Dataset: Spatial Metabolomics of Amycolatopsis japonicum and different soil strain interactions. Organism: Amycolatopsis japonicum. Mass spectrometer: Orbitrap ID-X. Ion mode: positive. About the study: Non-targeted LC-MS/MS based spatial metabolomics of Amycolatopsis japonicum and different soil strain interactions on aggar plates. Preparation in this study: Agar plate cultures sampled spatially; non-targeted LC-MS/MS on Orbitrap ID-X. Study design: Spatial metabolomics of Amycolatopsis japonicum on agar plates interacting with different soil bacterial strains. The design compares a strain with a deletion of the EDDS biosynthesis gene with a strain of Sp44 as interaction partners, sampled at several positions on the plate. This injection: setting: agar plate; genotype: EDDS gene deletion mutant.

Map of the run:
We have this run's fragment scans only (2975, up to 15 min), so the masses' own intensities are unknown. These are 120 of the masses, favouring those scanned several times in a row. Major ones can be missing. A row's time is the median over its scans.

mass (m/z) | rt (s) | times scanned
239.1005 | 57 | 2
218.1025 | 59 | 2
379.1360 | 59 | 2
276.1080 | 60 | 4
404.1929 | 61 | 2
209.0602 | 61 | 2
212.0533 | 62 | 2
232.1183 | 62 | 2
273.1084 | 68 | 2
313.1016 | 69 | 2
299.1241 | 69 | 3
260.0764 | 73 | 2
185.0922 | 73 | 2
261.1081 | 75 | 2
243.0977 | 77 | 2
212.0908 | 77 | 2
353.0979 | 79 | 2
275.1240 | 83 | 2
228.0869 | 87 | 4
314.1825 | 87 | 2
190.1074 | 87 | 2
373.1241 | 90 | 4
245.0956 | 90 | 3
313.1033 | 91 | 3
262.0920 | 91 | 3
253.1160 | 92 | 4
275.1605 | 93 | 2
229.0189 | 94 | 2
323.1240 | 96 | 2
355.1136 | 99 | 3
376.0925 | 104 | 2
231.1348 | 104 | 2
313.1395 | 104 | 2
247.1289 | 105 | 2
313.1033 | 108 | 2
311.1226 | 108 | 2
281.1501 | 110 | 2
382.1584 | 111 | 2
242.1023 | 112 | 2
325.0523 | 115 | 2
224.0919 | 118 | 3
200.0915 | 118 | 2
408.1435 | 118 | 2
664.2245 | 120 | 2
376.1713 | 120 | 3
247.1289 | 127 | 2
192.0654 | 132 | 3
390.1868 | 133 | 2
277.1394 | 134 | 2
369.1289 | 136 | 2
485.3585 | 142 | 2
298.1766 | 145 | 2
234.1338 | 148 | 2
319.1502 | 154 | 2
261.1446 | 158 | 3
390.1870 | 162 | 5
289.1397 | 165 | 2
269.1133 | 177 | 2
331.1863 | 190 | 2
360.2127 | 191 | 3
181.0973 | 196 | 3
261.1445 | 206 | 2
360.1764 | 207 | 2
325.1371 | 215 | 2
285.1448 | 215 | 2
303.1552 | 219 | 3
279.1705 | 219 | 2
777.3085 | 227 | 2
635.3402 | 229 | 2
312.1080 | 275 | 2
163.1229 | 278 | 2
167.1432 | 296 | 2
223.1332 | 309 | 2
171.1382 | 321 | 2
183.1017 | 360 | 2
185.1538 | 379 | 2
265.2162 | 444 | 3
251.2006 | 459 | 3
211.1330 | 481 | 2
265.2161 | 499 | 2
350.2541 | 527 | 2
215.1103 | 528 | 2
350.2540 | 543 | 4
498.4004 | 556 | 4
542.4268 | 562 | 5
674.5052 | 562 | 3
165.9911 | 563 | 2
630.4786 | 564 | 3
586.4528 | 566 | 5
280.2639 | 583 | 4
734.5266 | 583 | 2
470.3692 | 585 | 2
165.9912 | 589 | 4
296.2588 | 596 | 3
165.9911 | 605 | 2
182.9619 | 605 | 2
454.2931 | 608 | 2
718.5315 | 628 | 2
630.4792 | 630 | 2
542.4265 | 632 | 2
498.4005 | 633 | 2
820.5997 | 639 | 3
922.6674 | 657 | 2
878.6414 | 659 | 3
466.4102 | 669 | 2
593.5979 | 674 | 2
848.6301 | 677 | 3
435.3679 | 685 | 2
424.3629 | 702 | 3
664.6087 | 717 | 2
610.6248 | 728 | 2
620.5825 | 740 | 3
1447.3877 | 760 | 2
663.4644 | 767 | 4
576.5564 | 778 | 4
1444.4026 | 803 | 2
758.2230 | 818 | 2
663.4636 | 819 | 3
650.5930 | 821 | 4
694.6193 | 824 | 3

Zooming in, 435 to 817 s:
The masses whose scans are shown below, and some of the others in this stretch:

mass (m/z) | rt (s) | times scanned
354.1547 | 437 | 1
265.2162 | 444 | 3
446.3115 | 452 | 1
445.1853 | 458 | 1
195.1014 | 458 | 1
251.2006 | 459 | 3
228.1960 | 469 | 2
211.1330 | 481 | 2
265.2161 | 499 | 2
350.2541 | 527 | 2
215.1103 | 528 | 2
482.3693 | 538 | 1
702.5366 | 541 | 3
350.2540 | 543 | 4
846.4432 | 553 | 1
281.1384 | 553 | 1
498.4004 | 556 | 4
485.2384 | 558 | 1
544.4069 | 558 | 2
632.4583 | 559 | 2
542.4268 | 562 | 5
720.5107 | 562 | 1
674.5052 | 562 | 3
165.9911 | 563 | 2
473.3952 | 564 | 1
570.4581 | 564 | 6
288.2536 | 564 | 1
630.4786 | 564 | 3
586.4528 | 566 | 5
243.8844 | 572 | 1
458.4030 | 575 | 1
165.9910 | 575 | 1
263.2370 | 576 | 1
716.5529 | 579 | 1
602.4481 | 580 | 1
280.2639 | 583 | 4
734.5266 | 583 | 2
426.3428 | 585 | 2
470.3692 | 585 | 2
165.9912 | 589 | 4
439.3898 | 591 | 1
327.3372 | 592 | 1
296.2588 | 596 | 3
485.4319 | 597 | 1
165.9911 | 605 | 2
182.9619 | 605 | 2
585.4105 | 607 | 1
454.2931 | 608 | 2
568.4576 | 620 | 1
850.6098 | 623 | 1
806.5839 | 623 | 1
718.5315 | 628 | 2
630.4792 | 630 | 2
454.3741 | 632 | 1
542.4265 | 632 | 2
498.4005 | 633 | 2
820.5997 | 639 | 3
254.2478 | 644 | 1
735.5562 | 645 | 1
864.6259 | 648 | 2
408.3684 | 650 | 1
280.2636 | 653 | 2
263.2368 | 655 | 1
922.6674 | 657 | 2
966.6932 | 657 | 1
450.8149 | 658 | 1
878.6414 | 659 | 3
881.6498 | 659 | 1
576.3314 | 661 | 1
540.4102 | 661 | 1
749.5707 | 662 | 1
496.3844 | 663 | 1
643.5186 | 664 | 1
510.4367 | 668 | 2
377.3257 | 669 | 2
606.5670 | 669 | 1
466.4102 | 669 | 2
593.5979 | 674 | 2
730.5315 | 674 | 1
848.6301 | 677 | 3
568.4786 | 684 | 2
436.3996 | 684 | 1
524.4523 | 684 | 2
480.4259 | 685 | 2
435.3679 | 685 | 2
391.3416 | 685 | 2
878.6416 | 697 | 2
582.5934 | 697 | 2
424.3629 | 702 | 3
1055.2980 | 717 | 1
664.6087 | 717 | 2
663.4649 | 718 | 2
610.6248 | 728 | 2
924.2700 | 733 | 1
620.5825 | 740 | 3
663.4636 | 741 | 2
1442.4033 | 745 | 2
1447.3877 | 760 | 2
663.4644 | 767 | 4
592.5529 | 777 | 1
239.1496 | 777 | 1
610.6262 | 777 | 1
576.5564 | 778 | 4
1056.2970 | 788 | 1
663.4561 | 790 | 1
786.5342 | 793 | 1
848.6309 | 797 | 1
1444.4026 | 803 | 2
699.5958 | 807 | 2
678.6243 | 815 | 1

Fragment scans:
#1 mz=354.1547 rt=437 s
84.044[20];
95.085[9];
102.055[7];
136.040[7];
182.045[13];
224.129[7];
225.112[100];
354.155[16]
Formula only (level 4): ion C17H24NO7+; adduct uncertain.
Peaks: 354.155 C17H24NO7+ (precursor) | 225.112 C12H17O4+ | 182.045 C8H8NO4+ | 95.085 C7H11+

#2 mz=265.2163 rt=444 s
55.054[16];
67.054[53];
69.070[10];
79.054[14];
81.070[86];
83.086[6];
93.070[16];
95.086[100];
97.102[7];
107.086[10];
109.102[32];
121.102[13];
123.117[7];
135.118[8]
Ion formula C17H29O2+; adduct and structure open. Likely class: Fatty Acyls.
Peaks: 135.118 C10H15+ | 123.117 C9H15+ | 121.102 C9H13+ | 109.102 C8H13+ | 107.086 C8H11+ | 97.102 C7H13+ | 95.086 C7H11+ | 93.070 C7H9+ | 83.086 C6H11+ | 81.070 C6H9+ | 79.054 C6H7+ | 69.070 C5H9+ | 67.054 C5H7+ | 55.054 C4H7+

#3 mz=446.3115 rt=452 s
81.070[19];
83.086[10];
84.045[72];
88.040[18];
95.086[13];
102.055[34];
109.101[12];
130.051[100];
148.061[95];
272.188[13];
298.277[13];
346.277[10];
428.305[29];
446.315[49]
Likely formula C23H43NO7 ([M+H]+, ion C23H44NO7+). Likely class: Carboxylic acids and derivatives.
Peaks: 446.315 C23H44NO7+ (precursor) | 130.051 C5H8NO3+ | 109.101 C8H13+ | 102.055 C4H8NO2+ | 95.086 C7H11+ | 88.040 C3H6NO2+ | 84.045 C4H6NO+ | 83.086 C6H11+ | 81.070 C6H9+
Ranked candidates for C23H43NO7 [M+H]+: CCCCCCCCC(O)C(O)CCCCCCCC(=O)NC(CCC(=O)O)C(=O)O (in silico): 6% | O=C(O)CCC(NC(=O)CC(O)CCCCCCCCCCCCCCCO)C(=O)O (in silico): 5% | CCCCCC(OC(=O)CCC(N)C(=O)O)C(O)CCCCCCCCCCC(=O)O: 5% | something else: 84%

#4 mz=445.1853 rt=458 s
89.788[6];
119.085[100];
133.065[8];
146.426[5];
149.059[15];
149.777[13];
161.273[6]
Ion formula C24H29O8+; adduct and structure open.
Peaks: 149.059 C9H9O2+ | 133.065 C9H9O+ | 119.085 C9H11+

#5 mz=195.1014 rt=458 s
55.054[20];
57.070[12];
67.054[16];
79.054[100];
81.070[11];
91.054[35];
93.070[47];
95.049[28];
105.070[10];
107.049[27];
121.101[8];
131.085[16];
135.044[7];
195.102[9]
Ion formula C11H15O3+; adduct and structure open.
Peaks: 195.102 C11H15O3+ (precursor) | 135.044 C8H7O2+ loss of C3H8O | 131.085 C10H11+ loss of CH2O2 + H2O | 121.101 C9H13+ loss of C2H2O3 | 107.049 C7H7O+ loss of C4H8O2 | 105.070 C8H9+ loss of C3H6O3 | 95.049 C6H7O+ | 93.070 C7H9+ | 91.054 C7H7+ | 81.070 C6H9+ | 79.054 C6H7+ | 67.054 C5H7+ | 57.070 C4H9+ | 55.054 C4H7+

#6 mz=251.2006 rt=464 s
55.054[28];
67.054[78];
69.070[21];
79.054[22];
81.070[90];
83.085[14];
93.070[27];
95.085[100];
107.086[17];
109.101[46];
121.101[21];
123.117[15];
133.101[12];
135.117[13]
Ion formula C16H27O2+; adduct and structure open. Likely class: Fatty Acyls.
Peaks: 135.117 C10H15+ | 133.101 C10H13+ | 123.117 C9H15+ | 121.101 C9H13+ | 109.101 C8H13+ | 107.086 C8H11+ | 95.085 C7H11+ | 93.070 C7H9+ | 83.085 C6H11+ | 81.070 C6H9+ | 79.054 C6H7+ | 69.070 C5H9+ | 67.054 C5H7+ | 55.054 C4H7+

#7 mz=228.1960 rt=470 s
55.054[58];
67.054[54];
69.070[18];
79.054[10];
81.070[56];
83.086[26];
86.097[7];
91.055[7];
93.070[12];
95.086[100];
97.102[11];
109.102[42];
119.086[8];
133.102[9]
Ion formula C13H26NO2+; adduct and structure open.
Peaks: 133.102 C10H13+ | 119.086 C9H11+ | 109.102 C8H13+ | 97.102 C7H13+ | 95.086 C7H11+ | 93.070 C7H9+ | 91.055 C7H7+ | 86.097 C5H12N+ | 83.086 C6H11+ | 81.070 C6H9+ | 79.054 C6H7+ | 69.070 C5H9+ | 67.054 C5H7+ | 55.054 C4H7+

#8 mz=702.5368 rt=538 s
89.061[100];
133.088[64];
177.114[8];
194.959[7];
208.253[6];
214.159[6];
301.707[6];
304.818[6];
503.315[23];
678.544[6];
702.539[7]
Tentative composition C35H76NO12+.

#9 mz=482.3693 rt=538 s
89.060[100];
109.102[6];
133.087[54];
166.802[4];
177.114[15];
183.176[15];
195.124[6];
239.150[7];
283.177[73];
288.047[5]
Ion formula C24H52NO8+; adduct and structure open. A better scan would help confirm this.

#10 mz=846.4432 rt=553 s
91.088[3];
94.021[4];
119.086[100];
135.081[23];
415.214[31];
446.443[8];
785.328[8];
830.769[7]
By mass alone: 135.081 C9H11O+, 119.086 C9H11+.

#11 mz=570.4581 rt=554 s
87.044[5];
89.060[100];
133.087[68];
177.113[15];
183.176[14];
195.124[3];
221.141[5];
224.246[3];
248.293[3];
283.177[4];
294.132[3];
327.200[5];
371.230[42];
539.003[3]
Tentative composition C29H64NO9+. The call may need more than this one scan.
Peaks: 327.200 C14H31O8+ | 133.087 C6H13O3+ | 89.060 C4H9O2+ | 87.044 C4H7O2+

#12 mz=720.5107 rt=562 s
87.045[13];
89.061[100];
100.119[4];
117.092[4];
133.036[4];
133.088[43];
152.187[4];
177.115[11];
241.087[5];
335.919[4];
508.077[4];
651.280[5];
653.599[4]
Ion formula C34H74NO14+; adduct and structure open. A better scan would help confirm this.

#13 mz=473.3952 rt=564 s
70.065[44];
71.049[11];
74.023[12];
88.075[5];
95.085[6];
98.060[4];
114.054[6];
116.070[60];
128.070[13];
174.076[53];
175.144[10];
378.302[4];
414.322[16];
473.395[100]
Tentative composition C26H53N2O5+. Likely class: Carboxylic acids and derivatives.
Peaks: 473.395 C26H53N2O5+ (precursor) | 414.322 C23H44NO5+ loss of C3H9N | 175.144 C8H19N2O2+ | 174.076 C7H12NO4+ | 128.070 C6H10NO2+ | 116.070 C5H10NO2+ | 114.054 C5H8NO2+ | 98.060 C5H8NO+ | 95.085 C7H11+ | 88.075 C4H10NO+ | 74.023 C2H4NO2+ | 71.049 C4H7O+ | 70.065 C4H8N+

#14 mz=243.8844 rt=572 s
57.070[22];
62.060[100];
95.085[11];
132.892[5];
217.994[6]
Unknown.

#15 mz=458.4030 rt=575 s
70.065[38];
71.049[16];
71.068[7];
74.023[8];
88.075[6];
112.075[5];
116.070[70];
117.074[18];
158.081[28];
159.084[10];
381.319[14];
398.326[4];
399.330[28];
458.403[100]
Neutral losses: C3H9N to 399.330. By mass alone: 158.081 C7H12NO3+, 116.070 C5H10NO2+, 112.075 C6H10NO+, 88.075 C4H10NO+, 74.023 C2H4NO2+, 71.049 C4H7O+, 70.065 C4H8N+.

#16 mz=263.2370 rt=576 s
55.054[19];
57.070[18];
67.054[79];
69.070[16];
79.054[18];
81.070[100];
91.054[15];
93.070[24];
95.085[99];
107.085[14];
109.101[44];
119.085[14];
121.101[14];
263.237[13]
Ion formula C18H31O+; adduct and structure open. Likely class: Fatty Acyls.
Peaks: 263.237 C18H31O+ (precursor) | 121.101 C9H13+ | 119.085 C9H11+ | 109.101 C8H13+ | 107.085 C8H11+ | 95.085 C7H11+ | 93.070 C7H9+ | 91.054 C7H7+ | 81.070 C6H9+ | 79.054 C6H7+ | 69.070 C5H9+ | 67.054 C5H7+ | 57.070 C4H9+ | 55.054 C4H7+

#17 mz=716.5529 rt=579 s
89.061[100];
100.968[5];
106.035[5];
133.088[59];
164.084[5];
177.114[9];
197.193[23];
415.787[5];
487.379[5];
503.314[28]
Tentative composition C36H78NO12+. The call may need more than this one scan.

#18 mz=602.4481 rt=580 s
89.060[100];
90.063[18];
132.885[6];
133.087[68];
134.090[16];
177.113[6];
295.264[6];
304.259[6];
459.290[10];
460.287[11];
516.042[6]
Ion formula C29H64NO11+; adduct and structure open. A better scan would help confirm this.

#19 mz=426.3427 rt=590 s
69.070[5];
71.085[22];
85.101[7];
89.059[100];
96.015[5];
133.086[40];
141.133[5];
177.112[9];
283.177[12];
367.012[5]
Tentatively CCCCCCCCCOCCOCCOCCOCCOCCOCCO or a related isomer (C21H44O7, [M+NH4]+). Likely class: Organooxygen compounds.
Peaks: 177.112 C8H17O4+ | 133.086 C6H13O3+ | 89.059 C4H9O2+ | 85.101 C6H13+ | 71.085 C5H11+ | 69.070 C5H9+
Ranked candidates for C21H44O7 [M+NH4]+: CCCCCCCCCOCCOCCOCCOCCOCCOCCO: 37% | CC(C)CCCCCCOCCOCCOCCOCCOCCOCCO (in silico): 4% | something else: 59%

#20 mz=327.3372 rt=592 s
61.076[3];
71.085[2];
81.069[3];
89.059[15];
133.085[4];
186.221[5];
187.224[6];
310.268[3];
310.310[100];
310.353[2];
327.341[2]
Tentatively N-(2-aminoethyl)octadecanamide, CCCCCCCCCCCCCCCCCC(=O)NCCN or a related isomer (C20H42N2O, [M+H]+).
Peaks: 310.310 C20H40NO+ loss of NH3 | 186.221 C12H28N+

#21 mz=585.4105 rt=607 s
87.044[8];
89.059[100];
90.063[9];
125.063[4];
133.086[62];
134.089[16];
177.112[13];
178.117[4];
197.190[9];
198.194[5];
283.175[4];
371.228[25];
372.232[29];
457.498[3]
By mass alone: 133.086 C6H13O3+, 89.059 C4H9O2+, 87.044 C4H7O2+. Ranked ion formulas (unconfirmed): C31H57N2O8+, score 0.21.

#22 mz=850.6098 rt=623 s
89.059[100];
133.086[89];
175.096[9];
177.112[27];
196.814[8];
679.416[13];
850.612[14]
Tentative composition C41H88NO16+.
Peaks: 850.612 C41H88NO16+ (precursor) | 177.112 C8H17O4+ | 175.096 C8H15O4+ | 133.086 C6H13O3+ | 89.059 C4H9O2+
Ranked candidates for C41H84O16 [M+NH4]+: CCCCCCCCCCCOCCOCCOCCOCCOCCOCCOCCOCCOCCOCCOCCOCCOCCOCCOCCO: 48% | something else: 52%

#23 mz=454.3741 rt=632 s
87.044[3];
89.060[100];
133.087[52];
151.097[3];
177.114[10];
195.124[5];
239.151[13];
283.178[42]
Ion formula C23H52NO7+; adduct and structure open. A better scan would help confirm this.

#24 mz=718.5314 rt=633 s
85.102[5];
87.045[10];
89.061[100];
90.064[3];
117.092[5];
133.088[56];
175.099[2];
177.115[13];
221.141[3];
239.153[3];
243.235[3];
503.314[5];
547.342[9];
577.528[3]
Tentative composition C35H76NO13+.

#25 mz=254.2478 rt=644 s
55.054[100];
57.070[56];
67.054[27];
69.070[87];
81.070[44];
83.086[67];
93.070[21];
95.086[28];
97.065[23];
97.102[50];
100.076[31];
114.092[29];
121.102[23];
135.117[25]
Tentatively the lipid FA 16:1 amide (C16H31NO, [M+H]+).
Peaks: 135.117 C10H15+ | 121.102 C9H13+ | 114.092 C6H12NO+ | 100.076 C5H10NO+ | 97.102 C7H13+ | 97.065 C6H9O+ | 95.086 C7H11+ | 93.070 C7H9+ | 83.086 C6H11+ | 81.070 C6H9+ | 69.070 C5H9+ | 67.054 C5H7+ | 57.070 C4H9+ | 55.054 C4H7+

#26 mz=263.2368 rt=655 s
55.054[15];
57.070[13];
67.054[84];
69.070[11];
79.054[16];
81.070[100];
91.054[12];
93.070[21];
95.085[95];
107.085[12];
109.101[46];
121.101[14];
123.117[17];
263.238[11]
Ion formula C18H31O+; adduct and structure open. Likely class: Fatty Acyls.
Peaks: 263.238 C18H31O+ (precursor) | 123.117 C9H15+ | 121.101 C9H13+ | 109.101 C8H13+ | 107.085 C8H11+ | 95.085 C7H11+ | 93.070 C7H9+ | 91.054 C7H7+ | 81.070 C6H9+ | 79.054 C6H7+ | 69.070 C5H9+ | 67.054 C5H7+ | 57.070 C4H9+ | 55.054 C4H7+

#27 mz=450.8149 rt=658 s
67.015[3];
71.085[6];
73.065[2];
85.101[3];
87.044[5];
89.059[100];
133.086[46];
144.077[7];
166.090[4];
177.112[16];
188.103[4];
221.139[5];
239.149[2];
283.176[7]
By mass alone: 144.077 C5H10N3O2+, 133.086 C6H13O3+, 89.059 C4H9O2+, 71.085 C5H11+.

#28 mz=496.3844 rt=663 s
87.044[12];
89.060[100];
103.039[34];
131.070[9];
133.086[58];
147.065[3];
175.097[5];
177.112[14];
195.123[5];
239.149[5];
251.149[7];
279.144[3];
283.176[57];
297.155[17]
Likely formula C25H50O8 ([M+NH4]+, ion C25H54NO8+).
Peaks: 297.155 C12H25O8+ | 283.176 C12H27O7+ | 251.149 C11H23O6+ | 239.149 C10H23O6+ | 195.123 C8H19O5+ | 177.112 C8H17O4+ | 175.097 C8H15O4+ | 133.086 C6H13O3+ | 131.070 C6H11O3+ | 103.039 C4H7O3+ | 89.060 C4H9O2+ | 87.044 C4H7O2+

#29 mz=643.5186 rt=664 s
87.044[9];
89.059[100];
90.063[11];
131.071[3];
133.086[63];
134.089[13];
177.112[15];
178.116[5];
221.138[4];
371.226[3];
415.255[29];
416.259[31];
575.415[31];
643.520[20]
Likely formula C33H68O10 ([M+NH4]+, ion C33H72NO10+). What was isolated is the M+1 isotope of that ion.

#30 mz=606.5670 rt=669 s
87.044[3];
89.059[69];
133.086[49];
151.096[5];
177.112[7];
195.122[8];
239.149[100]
Tentative composition C35H76NO6+.
Peaks: 239.149 C10H23O6+ | 195.122 C8H19O5+ | 151.096 C6H15O4+
Ranked candidates for C35H72O6 [M+NH4]+: CCCCCCCCCCCCCCCCCCCCCCCCCOCCOCCOCCOCCOCCO (in silico): 17% | something else: 83%

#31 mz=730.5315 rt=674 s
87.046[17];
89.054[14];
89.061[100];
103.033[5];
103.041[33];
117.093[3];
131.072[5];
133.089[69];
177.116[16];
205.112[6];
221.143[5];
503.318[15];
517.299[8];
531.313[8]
Tentative composition C36H76NO13+. Much of the strong signal is not assigned to this ion.

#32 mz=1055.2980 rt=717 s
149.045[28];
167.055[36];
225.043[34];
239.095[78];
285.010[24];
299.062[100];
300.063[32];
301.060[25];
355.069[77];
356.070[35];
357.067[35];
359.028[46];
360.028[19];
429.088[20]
Reads as siloxane background ion.

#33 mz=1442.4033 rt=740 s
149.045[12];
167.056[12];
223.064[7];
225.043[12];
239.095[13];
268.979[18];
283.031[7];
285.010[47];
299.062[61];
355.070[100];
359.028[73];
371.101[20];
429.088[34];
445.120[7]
Reads as siloxane background ion.

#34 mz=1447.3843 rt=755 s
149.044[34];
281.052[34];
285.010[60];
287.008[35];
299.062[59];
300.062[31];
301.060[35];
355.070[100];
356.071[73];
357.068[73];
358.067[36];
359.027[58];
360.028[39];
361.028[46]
By mass alone: 149.044 C5H9O5+.

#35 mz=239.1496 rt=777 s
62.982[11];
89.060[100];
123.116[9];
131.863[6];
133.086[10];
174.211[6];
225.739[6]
Tentatively pentaethylene glycol, OCCOCCOCCOCCOCCO (C10H22O6, [M+H]+). A better scan would help confirm this.
Peaks: 133.086 C6H13O3+ | 123.116 C9H15+ | 89.060 C4H9O2+
Ranked candidates for C10H22O6 [M+H]+: pentaethylene glycol, OCCOCCOCCOCCOCCO: 57% | something else: 43%

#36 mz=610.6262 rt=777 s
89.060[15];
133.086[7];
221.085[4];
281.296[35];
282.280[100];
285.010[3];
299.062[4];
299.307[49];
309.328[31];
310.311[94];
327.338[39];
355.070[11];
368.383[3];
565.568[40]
Neutral losses: C2H7N to 565.568. By mass alone: 133.086 C6H13O3+, 89.060 C4H9O2+.

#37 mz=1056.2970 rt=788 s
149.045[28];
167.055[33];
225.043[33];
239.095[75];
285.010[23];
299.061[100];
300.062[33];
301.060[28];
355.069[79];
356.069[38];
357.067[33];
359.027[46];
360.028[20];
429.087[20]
Reads as siloxane background ion.

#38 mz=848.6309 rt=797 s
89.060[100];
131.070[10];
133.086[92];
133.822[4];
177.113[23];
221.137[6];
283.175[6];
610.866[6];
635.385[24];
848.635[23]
Tentative composition C42H90NO15+.
Peaks: 848.635 C42H90NO15+ (precursor) | 635.385 C28H59O15+ | 283.175 C12H27O7+ | 221.137 C10H21O5+ | 177.113 C8H17O4+ | 133.086 C6H13O3+ | 131.070 C6H11O3+ | 89.060 C4H9O2+
Ranked candidates for C42H86O15 [M+NH4]+: CCCCCCCCCCCCCCOCCOCCOCCOCCOCCOCCOCCOCCOCCOCCOCCOCCOCCOCCO: 46% | something else: 54%

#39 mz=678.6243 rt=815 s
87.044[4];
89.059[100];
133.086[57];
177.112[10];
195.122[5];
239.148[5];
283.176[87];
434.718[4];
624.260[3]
By mass alone: 133.086 C6H13O3+, 89.059 C4H9O2+.

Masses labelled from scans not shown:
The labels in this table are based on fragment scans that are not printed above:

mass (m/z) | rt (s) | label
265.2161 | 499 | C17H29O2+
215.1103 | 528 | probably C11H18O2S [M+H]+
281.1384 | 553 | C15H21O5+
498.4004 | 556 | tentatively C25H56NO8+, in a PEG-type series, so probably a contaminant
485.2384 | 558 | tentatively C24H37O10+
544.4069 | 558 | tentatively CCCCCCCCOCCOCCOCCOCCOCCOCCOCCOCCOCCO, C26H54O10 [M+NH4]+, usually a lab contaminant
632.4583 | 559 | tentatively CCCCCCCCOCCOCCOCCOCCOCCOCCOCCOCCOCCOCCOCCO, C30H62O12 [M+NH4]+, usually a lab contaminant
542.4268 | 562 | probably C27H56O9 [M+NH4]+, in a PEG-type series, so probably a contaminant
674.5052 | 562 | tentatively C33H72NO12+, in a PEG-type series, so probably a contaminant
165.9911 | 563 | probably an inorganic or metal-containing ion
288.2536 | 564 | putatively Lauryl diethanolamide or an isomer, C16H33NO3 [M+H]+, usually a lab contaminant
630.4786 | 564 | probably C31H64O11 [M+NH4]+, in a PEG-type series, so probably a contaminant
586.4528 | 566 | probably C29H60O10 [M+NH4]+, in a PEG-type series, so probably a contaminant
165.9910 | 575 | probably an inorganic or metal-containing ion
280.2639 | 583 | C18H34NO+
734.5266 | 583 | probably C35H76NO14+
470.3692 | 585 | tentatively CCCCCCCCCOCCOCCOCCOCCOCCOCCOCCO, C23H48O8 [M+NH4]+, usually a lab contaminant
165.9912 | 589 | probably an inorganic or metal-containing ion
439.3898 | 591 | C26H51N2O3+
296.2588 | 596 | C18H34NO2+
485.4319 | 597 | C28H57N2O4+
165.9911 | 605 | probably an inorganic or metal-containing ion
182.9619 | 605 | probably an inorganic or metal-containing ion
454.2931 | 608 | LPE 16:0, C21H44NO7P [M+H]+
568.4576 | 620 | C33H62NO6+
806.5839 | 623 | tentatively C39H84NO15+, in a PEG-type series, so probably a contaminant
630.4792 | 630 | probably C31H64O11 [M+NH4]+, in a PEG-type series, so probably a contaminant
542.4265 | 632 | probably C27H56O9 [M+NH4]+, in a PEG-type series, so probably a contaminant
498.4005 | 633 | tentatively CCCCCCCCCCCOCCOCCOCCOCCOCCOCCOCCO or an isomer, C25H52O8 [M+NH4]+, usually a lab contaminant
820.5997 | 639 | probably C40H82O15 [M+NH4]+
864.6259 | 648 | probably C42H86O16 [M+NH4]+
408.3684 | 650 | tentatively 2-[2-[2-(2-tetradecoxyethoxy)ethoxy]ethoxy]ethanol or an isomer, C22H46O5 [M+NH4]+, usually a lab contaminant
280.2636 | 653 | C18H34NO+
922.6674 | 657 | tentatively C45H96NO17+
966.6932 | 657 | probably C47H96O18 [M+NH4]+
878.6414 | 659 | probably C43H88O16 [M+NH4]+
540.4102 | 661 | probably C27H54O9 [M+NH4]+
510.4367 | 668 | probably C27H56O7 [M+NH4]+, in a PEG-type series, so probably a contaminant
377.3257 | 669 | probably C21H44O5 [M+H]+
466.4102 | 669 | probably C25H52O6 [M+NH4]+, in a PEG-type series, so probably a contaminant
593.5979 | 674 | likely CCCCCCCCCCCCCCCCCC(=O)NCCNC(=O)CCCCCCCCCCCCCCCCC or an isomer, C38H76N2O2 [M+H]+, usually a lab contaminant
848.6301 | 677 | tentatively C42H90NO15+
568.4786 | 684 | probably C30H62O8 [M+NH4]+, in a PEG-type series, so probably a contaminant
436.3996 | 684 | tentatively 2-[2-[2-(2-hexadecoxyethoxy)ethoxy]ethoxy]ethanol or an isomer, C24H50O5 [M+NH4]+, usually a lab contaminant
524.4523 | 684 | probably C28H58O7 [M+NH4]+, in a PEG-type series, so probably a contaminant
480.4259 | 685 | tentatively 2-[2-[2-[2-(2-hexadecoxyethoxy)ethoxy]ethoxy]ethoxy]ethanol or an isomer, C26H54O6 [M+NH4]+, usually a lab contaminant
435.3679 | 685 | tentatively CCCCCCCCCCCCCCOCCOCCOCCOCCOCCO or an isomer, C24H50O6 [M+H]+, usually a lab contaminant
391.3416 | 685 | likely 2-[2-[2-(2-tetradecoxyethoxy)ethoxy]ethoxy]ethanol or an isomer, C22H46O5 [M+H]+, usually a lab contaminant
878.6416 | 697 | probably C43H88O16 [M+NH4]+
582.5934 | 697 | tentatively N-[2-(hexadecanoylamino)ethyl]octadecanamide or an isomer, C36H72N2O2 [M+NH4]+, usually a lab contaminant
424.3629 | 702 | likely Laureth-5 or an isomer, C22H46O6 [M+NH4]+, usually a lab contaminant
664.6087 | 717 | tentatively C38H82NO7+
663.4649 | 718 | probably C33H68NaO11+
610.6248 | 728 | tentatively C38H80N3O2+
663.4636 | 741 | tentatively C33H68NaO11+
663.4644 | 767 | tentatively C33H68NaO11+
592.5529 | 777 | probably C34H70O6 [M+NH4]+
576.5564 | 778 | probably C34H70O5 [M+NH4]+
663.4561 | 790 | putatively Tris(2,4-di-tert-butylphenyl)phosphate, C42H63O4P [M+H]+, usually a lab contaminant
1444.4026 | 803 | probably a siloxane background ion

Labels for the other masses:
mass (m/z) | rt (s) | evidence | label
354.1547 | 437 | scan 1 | C17H24NO7+
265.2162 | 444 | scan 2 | C17H29O2+
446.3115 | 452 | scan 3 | probably C23H43NO7 [M+H]+
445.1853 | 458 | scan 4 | C24H29O8+
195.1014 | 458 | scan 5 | C11H15O3+
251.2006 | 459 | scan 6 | C16H27O2+
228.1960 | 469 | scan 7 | C13H26NO2+
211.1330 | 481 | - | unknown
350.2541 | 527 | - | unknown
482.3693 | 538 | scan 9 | probably C24H52NO8+
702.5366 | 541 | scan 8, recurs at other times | tentatively C35H76NO12+ (perhaps background, or a peak's tail)
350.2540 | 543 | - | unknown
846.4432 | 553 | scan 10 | unknown
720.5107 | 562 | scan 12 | probably C34H74NO14+
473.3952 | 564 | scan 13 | tentatively C26H53N2O5+
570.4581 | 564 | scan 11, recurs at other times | tentatively C29H64NO9+ (perhaps background, or a peak's tail)
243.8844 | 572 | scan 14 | unknown
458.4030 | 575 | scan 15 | unknown
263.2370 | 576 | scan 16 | C18H31O+
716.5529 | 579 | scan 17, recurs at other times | tentatively C36H78NO12+ (perhaps background, or a peak's tail)
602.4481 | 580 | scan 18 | probably C29H64NO11+
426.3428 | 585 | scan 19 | tentatively CCCCCCCCCOCCOCCOCCOCCOCCOCCO or an isomer, C21H44O7 [M+NH4]+, usually a lab contaminant
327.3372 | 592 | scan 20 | tentatively N-(2-aminoethyl)octadecanamide or an isomer, C20H42N2O [M+H]+, usually a lab contaminant
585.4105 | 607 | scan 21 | unknown
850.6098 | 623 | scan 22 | tentatively C41H88NO16+, in a PEG-type series, so probably a contaminant
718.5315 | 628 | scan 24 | tentatively C35H76NO13+, in a PEG-type series, so probably a contaminant
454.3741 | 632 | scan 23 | probably C23H52NO7+, in a PEG-type series, so probably a contaminant
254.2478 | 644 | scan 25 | tentatively FA 16:1 amide, C16H31NO [M+H]+, usually a lab contaminant
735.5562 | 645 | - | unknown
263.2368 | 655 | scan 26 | C18H31O+
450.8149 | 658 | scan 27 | unknown
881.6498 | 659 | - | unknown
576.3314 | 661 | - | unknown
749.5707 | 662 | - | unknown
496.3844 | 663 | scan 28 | probably C25H50O8 [M+NH4]+
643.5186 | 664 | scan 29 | perhaps an isotope peak of C33H72NO10+
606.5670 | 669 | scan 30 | tentatively C35H76NO6+
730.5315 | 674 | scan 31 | tentatively C36H76NO13+ (the spectrum may be mixed)
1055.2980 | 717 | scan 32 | probably a siloxane background ion
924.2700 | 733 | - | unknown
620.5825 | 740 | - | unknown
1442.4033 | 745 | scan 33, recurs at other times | probably a siloxane background ion (perhaps background, or a peak's tail)
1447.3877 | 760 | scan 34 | unknown
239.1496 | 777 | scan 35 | tentatively pentaethylene glycol, C10H22O6 [M+H]+, usually a lab contaminant
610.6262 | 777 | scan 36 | unknown
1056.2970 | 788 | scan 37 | probably a siloxane background ion
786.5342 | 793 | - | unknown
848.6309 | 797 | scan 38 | tentatively C42H90NO15+
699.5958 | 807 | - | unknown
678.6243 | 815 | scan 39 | unknown